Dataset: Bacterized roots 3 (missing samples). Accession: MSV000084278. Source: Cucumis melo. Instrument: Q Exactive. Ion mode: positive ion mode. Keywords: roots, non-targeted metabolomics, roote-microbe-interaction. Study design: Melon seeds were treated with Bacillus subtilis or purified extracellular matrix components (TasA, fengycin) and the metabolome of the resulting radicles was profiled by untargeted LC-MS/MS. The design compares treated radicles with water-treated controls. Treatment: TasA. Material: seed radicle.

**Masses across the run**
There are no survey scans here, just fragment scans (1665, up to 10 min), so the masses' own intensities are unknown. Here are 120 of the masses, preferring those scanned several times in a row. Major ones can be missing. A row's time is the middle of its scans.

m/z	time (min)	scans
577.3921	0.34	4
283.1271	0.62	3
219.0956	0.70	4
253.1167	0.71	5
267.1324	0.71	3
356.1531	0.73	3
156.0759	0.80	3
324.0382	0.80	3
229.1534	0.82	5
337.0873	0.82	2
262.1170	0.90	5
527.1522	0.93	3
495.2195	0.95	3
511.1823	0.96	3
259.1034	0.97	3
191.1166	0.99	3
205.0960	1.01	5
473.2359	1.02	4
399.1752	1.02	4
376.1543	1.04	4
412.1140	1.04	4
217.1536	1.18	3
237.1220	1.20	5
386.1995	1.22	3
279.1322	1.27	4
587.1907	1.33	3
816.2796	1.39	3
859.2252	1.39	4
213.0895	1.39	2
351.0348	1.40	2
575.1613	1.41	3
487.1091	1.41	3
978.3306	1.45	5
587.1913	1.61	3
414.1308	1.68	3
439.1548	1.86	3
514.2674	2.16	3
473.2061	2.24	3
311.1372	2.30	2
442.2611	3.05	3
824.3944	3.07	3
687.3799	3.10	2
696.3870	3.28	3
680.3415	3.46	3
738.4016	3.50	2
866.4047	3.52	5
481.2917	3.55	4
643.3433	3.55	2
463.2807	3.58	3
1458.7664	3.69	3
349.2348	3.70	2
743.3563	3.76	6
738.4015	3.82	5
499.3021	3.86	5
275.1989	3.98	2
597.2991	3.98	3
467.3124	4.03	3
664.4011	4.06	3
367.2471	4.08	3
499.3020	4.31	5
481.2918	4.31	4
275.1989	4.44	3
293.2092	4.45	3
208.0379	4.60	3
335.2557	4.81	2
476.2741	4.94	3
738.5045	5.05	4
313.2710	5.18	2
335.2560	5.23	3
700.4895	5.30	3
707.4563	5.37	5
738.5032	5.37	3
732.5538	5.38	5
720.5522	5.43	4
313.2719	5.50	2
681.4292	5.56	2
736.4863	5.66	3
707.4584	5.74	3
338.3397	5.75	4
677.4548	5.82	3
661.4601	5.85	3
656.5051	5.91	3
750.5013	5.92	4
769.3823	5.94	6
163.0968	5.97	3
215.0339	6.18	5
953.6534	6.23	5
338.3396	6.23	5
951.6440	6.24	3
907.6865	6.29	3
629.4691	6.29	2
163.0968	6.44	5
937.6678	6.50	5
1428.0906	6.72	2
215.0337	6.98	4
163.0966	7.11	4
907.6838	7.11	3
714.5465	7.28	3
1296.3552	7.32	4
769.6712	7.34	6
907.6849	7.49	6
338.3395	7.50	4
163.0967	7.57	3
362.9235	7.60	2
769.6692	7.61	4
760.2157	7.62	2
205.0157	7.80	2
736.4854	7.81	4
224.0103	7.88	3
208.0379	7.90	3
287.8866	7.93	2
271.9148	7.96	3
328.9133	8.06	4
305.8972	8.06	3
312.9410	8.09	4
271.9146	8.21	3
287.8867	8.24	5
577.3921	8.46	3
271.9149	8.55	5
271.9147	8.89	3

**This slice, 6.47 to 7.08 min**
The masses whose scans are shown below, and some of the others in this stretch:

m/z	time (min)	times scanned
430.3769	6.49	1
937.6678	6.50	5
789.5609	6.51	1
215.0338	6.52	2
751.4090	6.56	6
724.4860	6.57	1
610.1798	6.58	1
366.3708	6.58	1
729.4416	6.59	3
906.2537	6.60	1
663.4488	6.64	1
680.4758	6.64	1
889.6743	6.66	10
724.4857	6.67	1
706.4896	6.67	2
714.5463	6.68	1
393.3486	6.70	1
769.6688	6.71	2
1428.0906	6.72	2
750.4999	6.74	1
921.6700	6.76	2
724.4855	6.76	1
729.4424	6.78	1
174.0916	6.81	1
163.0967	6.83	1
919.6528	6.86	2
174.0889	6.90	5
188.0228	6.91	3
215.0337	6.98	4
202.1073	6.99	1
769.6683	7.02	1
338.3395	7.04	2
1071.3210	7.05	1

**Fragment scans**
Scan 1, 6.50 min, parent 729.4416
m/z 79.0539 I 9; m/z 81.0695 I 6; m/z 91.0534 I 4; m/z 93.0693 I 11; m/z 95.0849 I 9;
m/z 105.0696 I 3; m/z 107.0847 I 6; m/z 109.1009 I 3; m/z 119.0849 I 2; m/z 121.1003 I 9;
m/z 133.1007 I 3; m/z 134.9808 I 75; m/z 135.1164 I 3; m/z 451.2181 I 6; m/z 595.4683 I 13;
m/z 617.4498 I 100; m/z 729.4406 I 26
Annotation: [M+Na]+ of C40H67O8P: CCC=CCC=CCC=CCCCCCCCC(=O)OCC(COP(=O)(O)OC)OC(=O)CCCCCCCC=CCC=CCC=CCC, or an isomer much like it. Estimated probability 0.97. Class: Glycerophospholipids.
Peak assignments:
729.4406 C40H67NaO8P+ (precursor)
451.2181 C22H37NaO6P+
134.9808 CH5NaO4P+
121.1003 C9H13+
107.0847 C8H11+
95.0849 C7H11+
93.0693 C7H9+
81.0695 C6H9+
79.0539 C6H7+
Ranked candidates for C40H67O8P [M+Na]+:
CCC=CCC=CCC=CCCCCCCCC(=O)OCC(COP(=O)(O)OC)OC(=O)CCCCCCCC=CCC=CCC=CCC (42%)
CCC=CCC=CCC=CCC=CCCCCCCC(=O)OC(COC(=O)CCCCCCCC=CCC=CCCC)COP(=O)(O)OC (7%)
none of these (51%)

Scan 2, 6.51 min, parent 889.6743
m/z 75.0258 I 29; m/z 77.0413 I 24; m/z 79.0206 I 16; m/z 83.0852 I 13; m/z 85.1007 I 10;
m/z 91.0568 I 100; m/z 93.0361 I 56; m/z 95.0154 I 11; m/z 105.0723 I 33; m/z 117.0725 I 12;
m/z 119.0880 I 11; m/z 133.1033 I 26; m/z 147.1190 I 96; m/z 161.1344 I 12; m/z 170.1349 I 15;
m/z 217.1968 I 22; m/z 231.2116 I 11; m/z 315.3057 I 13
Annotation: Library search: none. Formula: undetermined. By mass alone: 85.1007 C6H13+, 83.0852 C6H11+.

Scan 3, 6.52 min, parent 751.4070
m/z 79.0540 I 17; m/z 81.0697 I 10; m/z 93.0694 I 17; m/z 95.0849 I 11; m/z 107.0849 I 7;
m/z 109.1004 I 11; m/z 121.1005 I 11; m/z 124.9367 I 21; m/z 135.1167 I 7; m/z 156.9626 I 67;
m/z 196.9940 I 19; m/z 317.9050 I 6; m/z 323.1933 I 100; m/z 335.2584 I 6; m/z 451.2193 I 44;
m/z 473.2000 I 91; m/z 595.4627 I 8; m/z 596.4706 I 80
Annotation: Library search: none. Formula: undetermined. By mass alone: 135.1167 C10H15+, 121.1005 C9H13+, 109.1004 C8H13+, 107.0849 C8H11+, 95.0849 C7H11+, 93.0694 C7H9+, 81.0697 C6H9+, 79.0540 C6H7+.

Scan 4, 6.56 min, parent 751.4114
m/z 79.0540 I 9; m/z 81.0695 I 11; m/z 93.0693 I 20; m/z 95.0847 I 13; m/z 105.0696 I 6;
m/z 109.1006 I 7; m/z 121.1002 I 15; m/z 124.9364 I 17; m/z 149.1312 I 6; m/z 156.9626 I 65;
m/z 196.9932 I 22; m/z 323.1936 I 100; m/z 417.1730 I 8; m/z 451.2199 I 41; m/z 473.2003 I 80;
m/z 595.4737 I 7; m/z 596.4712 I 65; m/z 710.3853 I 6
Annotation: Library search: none. Formula: undetermined. By mass alone: 149.1312 C11H17+, 121.1002 C9H13+, 109.1006 C8H13+, 105.0696 C8H9+, 95.0847 C7H11+, 93.0693 C7H9+, 81.0695 C6H9+, 79.0540 C6H7+.

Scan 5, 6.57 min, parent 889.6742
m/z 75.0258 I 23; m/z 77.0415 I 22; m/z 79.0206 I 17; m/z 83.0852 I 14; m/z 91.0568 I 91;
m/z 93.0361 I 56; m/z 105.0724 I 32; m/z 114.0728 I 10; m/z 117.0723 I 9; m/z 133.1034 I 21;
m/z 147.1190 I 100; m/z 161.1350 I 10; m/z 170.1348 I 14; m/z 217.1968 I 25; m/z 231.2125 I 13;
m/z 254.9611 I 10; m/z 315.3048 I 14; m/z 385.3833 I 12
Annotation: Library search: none. Formula: undetermined. By mass alone: 83.0852 C6H11+.

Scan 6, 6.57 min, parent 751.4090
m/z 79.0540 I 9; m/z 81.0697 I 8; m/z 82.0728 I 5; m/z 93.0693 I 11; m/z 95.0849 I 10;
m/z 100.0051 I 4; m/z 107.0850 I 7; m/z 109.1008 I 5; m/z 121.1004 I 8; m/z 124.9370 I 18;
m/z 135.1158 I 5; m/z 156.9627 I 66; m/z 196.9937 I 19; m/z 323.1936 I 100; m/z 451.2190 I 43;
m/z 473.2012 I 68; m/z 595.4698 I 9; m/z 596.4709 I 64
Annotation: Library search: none. Formula: undetermined. By mass alone: 135.1158 C10H15+, 121.1004 C9H13+, 107.0850 C8H11+, 95.0849 C7H11+, 93.0693 C7H9+, 81.0697 C6H9+, 79.0540 C6H7+.

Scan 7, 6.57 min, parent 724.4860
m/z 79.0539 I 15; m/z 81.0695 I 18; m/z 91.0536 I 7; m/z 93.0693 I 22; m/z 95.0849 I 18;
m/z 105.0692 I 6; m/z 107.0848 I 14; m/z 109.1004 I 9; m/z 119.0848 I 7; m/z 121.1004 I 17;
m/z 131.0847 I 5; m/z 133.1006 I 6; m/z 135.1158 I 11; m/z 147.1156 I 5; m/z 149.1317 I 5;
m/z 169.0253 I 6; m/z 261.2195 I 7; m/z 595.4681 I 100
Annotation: Ion formula probably C40H71NO8P+. Estimated probability 0.86.
Peak assignments:
261.2195 C18H29O+
169.0253 C4H10O5P+
149.1317 C11H17+
147.1156 C11H15+
135.1158 C10H15+
133.1006 C10H13+
131.0847 C10H11+
121.1004 C9H13+
119.0848 C9H11+
109.1004 C8H13+
107.0848 C8H11+
105.0692 C8H9+
95.0849 C7H11+
93.0693 C7H9+
91.0536 C7H7+
81.0695 C6H9+
79.0539 C6H7+

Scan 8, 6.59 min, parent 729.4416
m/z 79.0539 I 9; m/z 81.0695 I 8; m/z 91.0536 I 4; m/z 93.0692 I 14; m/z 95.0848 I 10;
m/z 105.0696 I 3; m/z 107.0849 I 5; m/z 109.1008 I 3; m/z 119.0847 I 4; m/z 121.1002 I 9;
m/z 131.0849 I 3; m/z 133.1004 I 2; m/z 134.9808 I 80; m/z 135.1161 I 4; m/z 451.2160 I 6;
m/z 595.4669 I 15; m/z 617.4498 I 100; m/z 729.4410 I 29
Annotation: [M+Na]+ of C40H67O8P; probably CCC=CCC=CCC=CCCCCCCCC(=O)OCC(COP(=O)(O)OC)OC(=O)CCCCCCCC=CCC=CCC=CCC or a near isomer. A better scan would help confirm this. Estimated probability 0.87.
Peak assignments:
729.4410 C40H67NaO8P+ (precursor)
134.9808 CH5NaO4P+
121.1002 C9H13+
107.0849 C8H11+
95.0848 C7H11+
93.0692 C7H9+
81.0695 C6H9+
79.0539 C6H7+
Ranked candidates for C40H67O8P [M+Na]+:
CCC=CCC=CCC=CCCCCCCCC(=O)OCC(COP(=O)(O)OC)OC(=O)CCCCCCCC=CCC=CCC=CCC (42%)
CCC=CCC=CCC=CCC=CCCCCCCC(=O)OC(COC(=O)CCCCCCCC=CCC=CCCC)COP(=O)(O)OC (6%)
none of these (52%)

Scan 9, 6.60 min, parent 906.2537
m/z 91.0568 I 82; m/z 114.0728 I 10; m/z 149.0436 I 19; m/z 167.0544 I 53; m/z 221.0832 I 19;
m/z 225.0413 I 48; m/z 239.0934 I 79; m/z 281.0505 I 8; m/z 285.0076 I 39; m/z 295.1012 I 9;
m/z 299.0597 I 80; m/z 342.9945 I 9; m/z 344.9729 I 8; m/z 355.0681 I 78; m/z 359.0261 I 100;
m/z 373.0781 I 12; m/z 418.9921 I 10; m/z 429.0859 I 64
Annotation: Likely siloxane background ion. Estimated probability 0.95.

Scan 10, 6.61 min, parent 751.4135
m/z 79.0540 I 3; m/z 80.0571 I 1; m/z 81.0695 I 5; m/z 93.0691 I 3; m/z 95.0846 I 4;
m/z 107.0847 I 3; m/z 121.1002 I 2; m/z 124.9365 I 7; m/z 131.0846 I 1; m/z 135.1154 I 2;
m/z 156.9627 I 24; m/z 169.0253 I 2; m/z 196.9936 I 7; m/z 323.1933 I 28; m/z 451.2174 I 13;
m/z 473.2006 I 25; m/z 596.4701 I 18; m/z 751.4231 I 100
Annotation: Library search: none. Formula: undetermined. By mass alone: 135.1154 C10H15+, 131.0846 C10H11+, 121.1002 C9H13+, 107.0847 C8H11+, 95.0846 C7H11+, 93.0691 C7H9+, 81.0695 C6H9+, 79.0540 C6H7+.

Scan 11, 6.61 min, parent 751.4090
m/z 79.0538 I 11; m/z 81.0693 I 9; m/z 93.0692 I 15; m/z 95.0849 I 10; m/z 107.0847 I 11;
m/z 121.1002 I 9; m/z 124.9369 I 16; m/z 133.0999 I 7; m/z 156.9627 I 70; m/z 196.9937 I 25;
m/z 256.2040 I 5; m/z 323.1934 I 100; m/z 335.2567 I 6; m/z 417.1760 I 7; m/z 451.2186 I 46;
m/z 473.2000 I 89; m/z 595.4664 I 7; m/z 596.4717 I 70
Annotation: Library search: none. Formula: undetermined. By mass alone: 133.0999 C10H13+, 121.1002 C9H13+, 107.0847 C8H11+, 95.0849 C7H11+, 93.0692 C7H9+, 81.0693 C6H9+, 79.0538 C6H7+.

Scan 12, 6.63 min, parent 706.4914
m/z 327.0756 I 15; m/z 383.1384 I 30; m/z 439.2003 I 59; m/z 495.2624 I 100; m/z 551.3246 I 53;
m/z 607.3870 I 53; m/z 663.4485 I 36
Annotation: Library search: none. Formula candidates: C44H69NO4P+ 0.10.

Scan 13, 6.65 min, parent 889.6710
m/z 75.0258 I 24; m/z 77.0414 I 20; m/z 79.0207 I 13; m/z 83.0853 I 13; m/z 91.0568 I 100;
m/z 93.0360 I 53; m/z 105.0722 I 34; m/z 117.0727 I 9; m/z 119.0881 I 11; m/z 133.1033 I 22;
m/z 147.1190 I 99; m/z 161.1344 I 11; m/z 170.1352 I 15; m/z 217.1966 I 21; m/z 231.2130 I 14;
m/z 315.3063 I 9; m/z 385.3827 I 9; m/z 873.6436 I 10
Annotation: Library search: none. Formula: undetermined. By mass alone: 83.0853 C6H11+.

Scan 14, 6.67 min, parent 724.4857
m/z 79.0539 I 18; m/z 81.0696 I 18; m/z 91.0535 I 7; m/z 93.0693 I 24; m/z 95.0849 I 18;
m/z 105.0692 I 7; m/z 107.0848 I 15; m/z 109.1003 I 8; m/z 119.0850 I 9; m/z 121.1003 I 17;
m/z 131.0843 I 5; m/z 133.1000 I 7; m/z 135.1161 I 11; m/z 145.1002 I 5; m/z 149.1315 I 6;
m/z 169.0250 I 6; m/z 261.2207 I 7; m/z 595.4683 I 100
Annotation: Ion formula probably C40H71NO8P+. Estimated probability 0.86.
Peak assignments:
261.2207 C18H29O+
169.0250 C4H10O5P+
149.1315 C11H17+
145.1002 C11H13+
135.1161 C10H15+
133.1000 C10H13+
131.0843 C10H11+
121.1003 C9H13+
119.0850 C9H11+
109.1003 C8H13+
107.0848 C8H11+
105.0692 C8H9+
95.0849 C7H11+
93.0693 C7H9+
91.0535 C7H7+
81.0696 C6H9+
79.0539 C6H7+

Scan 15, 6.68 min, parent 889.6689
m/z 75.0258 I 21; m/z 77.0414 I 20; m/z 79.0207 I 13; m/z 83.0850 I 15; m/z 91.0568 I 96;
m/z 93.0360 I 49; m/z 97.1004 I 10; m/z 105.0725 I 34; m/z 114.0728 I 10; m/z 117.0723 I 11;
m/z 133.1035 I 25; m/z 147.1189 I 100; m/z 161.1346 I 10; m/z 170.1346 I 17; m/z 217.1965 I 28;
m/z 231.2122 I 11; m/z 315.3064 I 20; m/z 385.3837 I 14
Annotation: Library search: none. Formula: undetermined. By mass alone: 97.1004 C7H13+, 83.0850 C6H11+.

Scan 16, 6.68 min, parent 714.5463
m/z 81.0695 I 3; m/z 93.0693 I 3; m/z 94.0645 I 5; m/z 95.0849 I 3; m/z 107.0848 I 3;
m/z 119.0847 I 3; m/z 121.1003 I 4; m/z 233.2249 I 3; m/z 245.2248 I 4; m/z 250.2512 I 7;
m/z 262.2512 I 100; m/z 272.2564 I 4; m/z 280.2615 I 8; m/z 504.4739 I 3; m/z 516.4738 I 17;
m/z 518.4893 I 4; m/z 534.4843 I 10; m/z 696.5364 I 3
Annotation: Tentatively the lipid HexCer 34:2;O3 (C40H75NO9, [M+H]+). Estimated probability 0.63.
Peak assignments:
534.4843 C34H64NO3+
516.4738 C34H62NO2+
280.2615 C18H34NO+
272.2564 C16H34NO2+
262.2512 C18H32N+
250.2512 C17H32N+
245.2248 C18H29+
121.1003 C9H13+
94.0645 C6H8N+

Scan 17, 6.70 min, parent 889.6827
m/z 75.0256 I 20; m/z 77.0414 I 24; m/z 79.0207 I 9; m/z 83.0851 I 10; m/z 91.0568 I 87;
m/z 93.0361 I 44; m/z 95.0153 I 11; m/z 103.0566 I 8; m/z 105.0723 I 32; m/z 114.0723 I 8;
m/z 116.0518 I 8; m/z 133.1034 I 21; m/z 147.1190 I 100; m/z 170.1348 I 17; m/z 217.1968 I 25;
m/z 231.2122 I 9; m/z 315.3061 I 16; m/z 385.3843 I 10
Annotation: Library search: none. Formula: undetermined. By mass alone: 83.0851 C6H11+.

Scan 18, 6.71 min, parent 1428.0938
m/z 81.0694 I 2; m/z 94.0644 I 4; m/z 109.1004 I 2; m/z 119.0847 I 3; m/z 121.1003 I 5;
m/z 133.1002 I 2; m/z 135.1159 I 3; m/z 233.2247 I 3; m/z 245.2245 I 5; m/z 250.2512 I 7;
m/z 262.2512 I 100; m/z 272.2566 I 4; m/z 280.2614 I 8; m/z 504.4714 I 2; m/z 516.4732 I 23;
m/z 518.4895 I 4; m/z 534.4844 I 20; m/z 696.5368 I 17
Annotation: Comes out with scan 16, and together they fit one molecule, C40H75NO9, as [M+H]+ there and [2M+H]+ here. Tentatively the lipid HexCer 34:2;O3 (C40H75NO9, [2M+H]+). Another ion of the same compound would help confirm this. Estimated probability 0.72.
Peak assignments:
516.4732 C34H62NO2+
280.2614 C18H34NO+
272.2566 C16H34NO2+
262.2512 C18H32N+
250.2512 C17H32N+
245.2245 C18H29+
121.1003 C9H13+

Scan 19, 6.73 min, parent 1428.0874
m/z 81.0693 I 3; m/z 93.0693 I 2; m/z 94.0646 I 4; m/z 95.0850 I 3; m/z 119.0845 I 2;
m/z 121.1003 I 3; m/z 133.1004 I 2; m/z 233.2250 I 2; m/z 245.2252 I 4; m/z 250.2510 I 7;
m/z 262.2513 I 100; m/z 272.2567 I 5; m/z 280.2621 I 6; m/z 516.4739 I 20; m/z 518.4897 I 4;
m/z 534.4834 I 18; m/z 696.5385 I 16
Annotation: Appears at about the same time as scan 16, and together they fit one molecule, C40H75NO9, as [M+H]+ there and [2M+H]+ here. Tentatively the lipid HexCer 34:2;O3 (C40H75NO9, [2M+H]+). Another ion of the same compound would help confirm this. Estimated probability 0.58.
Peak assignments:
516.4739 C34H62NO2+
280.2621 C18H34NO+
272.2567 C16H34NO2+
262.2513 C18H32N+
250.2510 C17H32N+
245.2252 C18H29+

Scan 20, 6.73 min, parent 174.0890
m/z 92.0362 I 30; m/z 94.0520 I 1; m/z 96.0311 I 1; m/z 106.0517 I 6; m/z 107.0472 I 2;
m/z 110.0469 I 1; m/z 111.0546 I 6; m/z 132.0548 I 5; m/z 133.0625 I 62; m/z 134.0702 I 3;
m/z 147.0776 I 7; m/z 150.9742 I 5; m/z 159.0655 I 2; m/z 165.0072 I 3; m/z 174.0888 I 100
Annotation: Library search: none. Formula: undetermined. Mass differences fit HCN to 147.0776. By mass alone: 132.0548 C7H6N3+.

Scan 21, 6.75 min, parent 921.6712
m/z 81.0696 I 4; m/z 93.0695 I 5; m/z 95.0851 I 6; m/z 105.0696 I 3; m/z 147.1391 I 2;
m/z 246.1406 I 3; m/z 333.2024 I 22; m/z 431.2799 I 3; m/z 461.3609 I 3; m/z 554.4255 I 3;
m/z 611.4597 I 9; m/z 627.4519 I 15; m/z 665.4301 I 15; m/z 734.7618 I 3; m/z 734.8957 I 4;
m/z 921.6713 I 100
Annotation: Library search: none. Formula: undetermined. By mass alone: 105.0696 C8H9+, 95.0851 C7H11+, 93.0695 C7H9+, 81.0696 C6H9+.

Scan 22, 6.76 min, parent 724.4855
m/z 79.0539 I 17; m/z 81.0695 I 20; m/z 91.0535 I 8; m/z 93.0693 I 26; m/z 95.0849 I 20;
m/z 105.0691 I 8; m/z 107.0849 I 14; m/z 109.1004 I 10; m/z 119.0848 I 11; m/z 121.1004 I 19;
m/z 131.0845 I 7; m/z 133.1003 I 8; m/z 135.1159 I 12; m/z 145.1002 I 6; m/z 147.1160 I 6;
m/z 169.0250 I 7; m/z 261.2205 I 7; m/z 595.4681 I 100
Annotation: Ion formula probably C40H71NO8P+. Estimated probability 0.86.
Peak assignments:
261.2205 C18H29O+
169.0250 C4H10O5P+
147.1160 C11H15+
145.1002 C11H13+
135.1159 C10H15+
133.1003 C10H13+
131.0845 C10H11+
121.1004 C9H13+
119.0848 C9H11+
109.1004 C8H13+
107.0849 C8H11+
105.0691 C8H9+
95.0849 C7H11+
93.0693 C7H9+
91.0535 C7H7+
81.0695 C6H9+
79.0539 C6H7+

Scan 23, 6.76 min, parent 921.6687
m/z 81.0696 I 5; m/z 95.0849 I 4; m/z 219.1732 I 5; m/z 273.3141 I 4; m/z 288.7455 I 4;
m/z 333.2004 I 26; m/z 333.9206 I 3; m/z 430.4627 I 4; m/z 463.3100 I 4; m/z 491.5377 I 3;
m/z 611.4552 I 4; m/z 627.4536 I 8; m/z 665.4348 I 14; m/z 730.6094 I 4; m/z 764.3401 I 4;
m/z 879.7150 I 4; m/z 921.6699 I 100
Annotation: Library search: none. Formula: undetermined. By mass alone: 95.0849 C7H11+, 81.0696 C6H9+.

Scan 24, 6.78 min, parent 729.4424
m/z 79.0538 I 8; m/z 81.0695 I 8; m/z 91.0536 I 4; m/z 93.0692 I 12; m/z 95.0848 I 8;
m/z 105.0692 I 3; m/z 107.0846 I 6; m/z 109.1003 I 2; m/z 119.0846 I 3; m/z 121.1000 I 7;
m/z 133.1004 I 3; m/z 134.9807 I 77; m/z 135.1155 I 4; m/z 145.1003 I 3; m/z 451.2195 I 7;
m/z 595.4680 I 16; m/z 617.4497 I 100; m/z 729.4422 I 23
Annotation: [M+Na]+ of C40H67O8P; probably CCC=CCC=CCC=CCCCCCCCC(=O)OCC(COP(=O)(O)OC)OC(=O)CCCCCCCC=CCC=CCC=CCC or a near isomer. A better scan would help confirm this. Estimated probability 0.78.
Peak assignments:
729.4422 C40H67NaO8P+ (precursor)
135.1155 C10H15+
134.9807 CH5NaO4P+
121.1000 C9H13+
107.0846 C8H11+
95.0848 C7H11+
93.0692 C7H9+
91.0536 C7H7+
81.0695 C6H9+
79.0538 C6H7+
Ranked candidates for C40H67O8P [M+Na]+:
CCC=CCC=CCC=CCCCCCCCC(=O)OCC(COP(=O)(O)OC)OC(=O)CCCCCCCC=CCC=CCC=CCC (37%)
CCC=CCC=CCC=CCC=CCCCCCCC(=O)OC(COC(=O)CCCCCCCC=CCC=CCCC)COP(=O)(O)OC (5%)
none of these (58%)

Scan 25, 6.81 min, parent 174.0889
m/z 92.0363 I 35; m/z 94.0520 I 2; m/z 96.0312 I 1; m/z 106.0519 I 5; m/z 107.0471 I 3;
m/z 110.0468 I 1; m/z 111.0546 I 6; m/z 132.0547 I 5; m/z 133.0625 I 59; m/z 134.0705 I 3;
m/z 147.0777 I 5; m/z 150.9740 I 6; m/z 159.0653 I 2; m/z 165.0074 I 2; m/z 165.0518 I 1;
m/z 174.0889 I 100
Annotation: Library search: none. Formula: undetermined. By mass alone: 132.0547 C7H6N3+.

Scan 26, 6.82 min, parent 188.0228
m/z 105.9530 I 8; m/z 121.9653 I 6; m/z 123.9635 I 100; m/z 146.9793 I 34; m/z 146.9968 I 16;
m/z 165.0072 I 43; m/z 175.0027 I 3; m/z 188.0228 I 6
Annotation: Probably not a sample metabolite as such: iron adduct ion, FeC5H12N2O2+. Estimated probability 0.81.

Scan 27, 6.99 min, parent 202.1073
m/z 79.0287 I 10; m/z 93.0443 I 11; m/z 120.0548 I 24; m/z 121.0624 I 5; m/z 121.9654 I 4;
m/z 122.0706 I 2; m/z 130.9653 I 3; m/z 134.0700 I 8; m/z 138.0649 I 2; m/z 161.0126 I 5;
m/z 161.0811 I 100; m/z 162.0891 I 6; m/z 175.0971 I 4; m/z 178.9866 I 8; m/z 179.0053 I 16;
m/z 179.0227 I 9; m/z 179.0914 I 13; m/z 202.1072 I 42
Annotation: Ion formula probably C10H12N5+. Estimated probability 0.76.
Peak assignments:
202.1072 C10H12N5+ (precursor)
161.0811 C8H9N4+
134.0700 C7H8N3+
120.0548 C6H6N3+
93.0443 C5H5N2+
79.0287 C4H3N2+

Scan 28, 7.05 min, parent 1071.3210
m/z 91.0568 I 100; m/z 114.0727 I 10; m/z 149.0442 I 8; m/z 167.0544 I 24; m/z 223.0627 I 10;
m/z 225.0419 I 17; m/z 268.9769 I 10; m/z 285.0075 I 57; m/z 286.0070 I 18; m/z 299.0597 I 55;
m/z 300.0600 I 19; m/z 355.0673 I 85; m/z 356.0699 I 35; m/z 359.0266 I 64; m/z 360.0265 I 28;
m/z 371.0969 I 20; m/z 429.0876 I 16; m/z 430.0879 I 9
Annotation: Likely siloxane background ion. Estimated probability 0.95.

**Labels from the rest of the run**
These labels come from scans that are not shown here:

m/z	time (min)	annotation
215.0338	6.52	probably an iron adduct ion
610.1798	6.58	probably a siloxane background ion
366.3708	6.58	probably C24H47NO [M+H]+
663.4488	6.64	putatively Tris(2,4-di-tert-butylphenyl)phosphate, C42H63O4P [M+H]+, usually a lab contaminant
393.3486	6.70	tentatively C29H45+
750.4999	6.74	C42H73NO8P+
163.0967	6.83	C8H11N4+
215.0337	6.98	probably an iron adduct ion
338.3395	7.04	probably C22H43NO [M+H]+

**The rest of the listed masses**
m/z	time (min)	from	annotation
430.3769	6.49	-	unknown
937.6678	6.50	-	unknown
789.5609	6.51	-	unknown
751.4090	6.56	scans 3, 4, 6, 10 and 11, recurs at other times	unknown (perhaps background, or a peak's tail)
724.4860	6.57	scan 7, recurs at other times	tentatively C40H71NO8P+ (perhaps background, or a peak's tail)
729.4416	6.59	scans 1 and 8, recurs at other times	CCC=CCC=CCC=CCCCCCCCC(=O)OCC(COP(=O)(O)OC)OC(=O)CCCCCCCC=CCC=CCC=CCC or an isomer, C40H67O8P [M+Na]+ (perhaps background, or a peak's tail)
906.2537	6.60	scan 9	probably a siloxane background ion
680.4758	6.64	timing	probably [M+NH4]+ of the molecule that gives 663.4488 (putatively Tris(2,4-di-tert-butylphenyl)phosphate), usually a lab contaminant
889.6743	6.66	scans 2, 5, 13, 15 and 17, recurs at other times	unknown (perhaps background, or a peak's tail)
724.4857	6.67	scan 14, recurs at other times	tentatively C40H71NO8P+ (perhaps background, or a peak's tail)
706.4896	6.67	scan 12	unknown
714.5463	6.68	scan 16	tentatively HexCer 34:2;O3, C40H75NO9 [M+H]+
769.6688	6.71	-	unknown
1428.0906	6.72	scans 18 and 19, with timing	probably [2M+H]+ of the molecule that gives 714.5463 (tentatively HexCer 34:2;O3)
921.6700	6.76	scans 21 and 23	unknown
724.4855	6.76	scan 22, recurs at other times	tentatively C40H71NO8P+ (perhaps background, or a peak's tail)
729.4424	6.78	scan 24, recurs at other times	likely CCC=CCC=CCC=CCCCCCCCC(=O)OCC(COP(=O)(O)OC)OC(=O)CCCCCCCC=CCC=CCC=CCC or an isomer, C40H67O8P [M+Na]+ (perhaps background, or a peak's tail)
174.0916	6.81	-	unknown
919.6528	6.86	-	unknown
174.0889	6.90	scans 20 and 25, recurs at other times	unknown (perhaps background, or a peak's tail)
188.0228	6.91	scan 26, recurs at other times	probably an iron adduct ion (perhaps background, or a peak's tail)
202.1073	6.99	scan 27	tentatively C10H12N5+
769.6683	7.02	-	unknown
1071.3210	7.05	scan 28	probably a siloxane background ion

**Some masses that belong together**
- At 6.64 min, 2 masses probably come from one molecule, putatively Tris(2,4-di-tert-butylphenyl)phosphate (C42H63O4P), usually a lab contaminant: 663.4488 [M+H]+ and 680.4758 [M+NH4]+.
- At 6.68 min, 2 masses probably come from one molecule, tentatively HexCer 34:2;O3 (C40H75NO9): 714.5463 [M+H]+ and 1428.0906 [2M+H]+.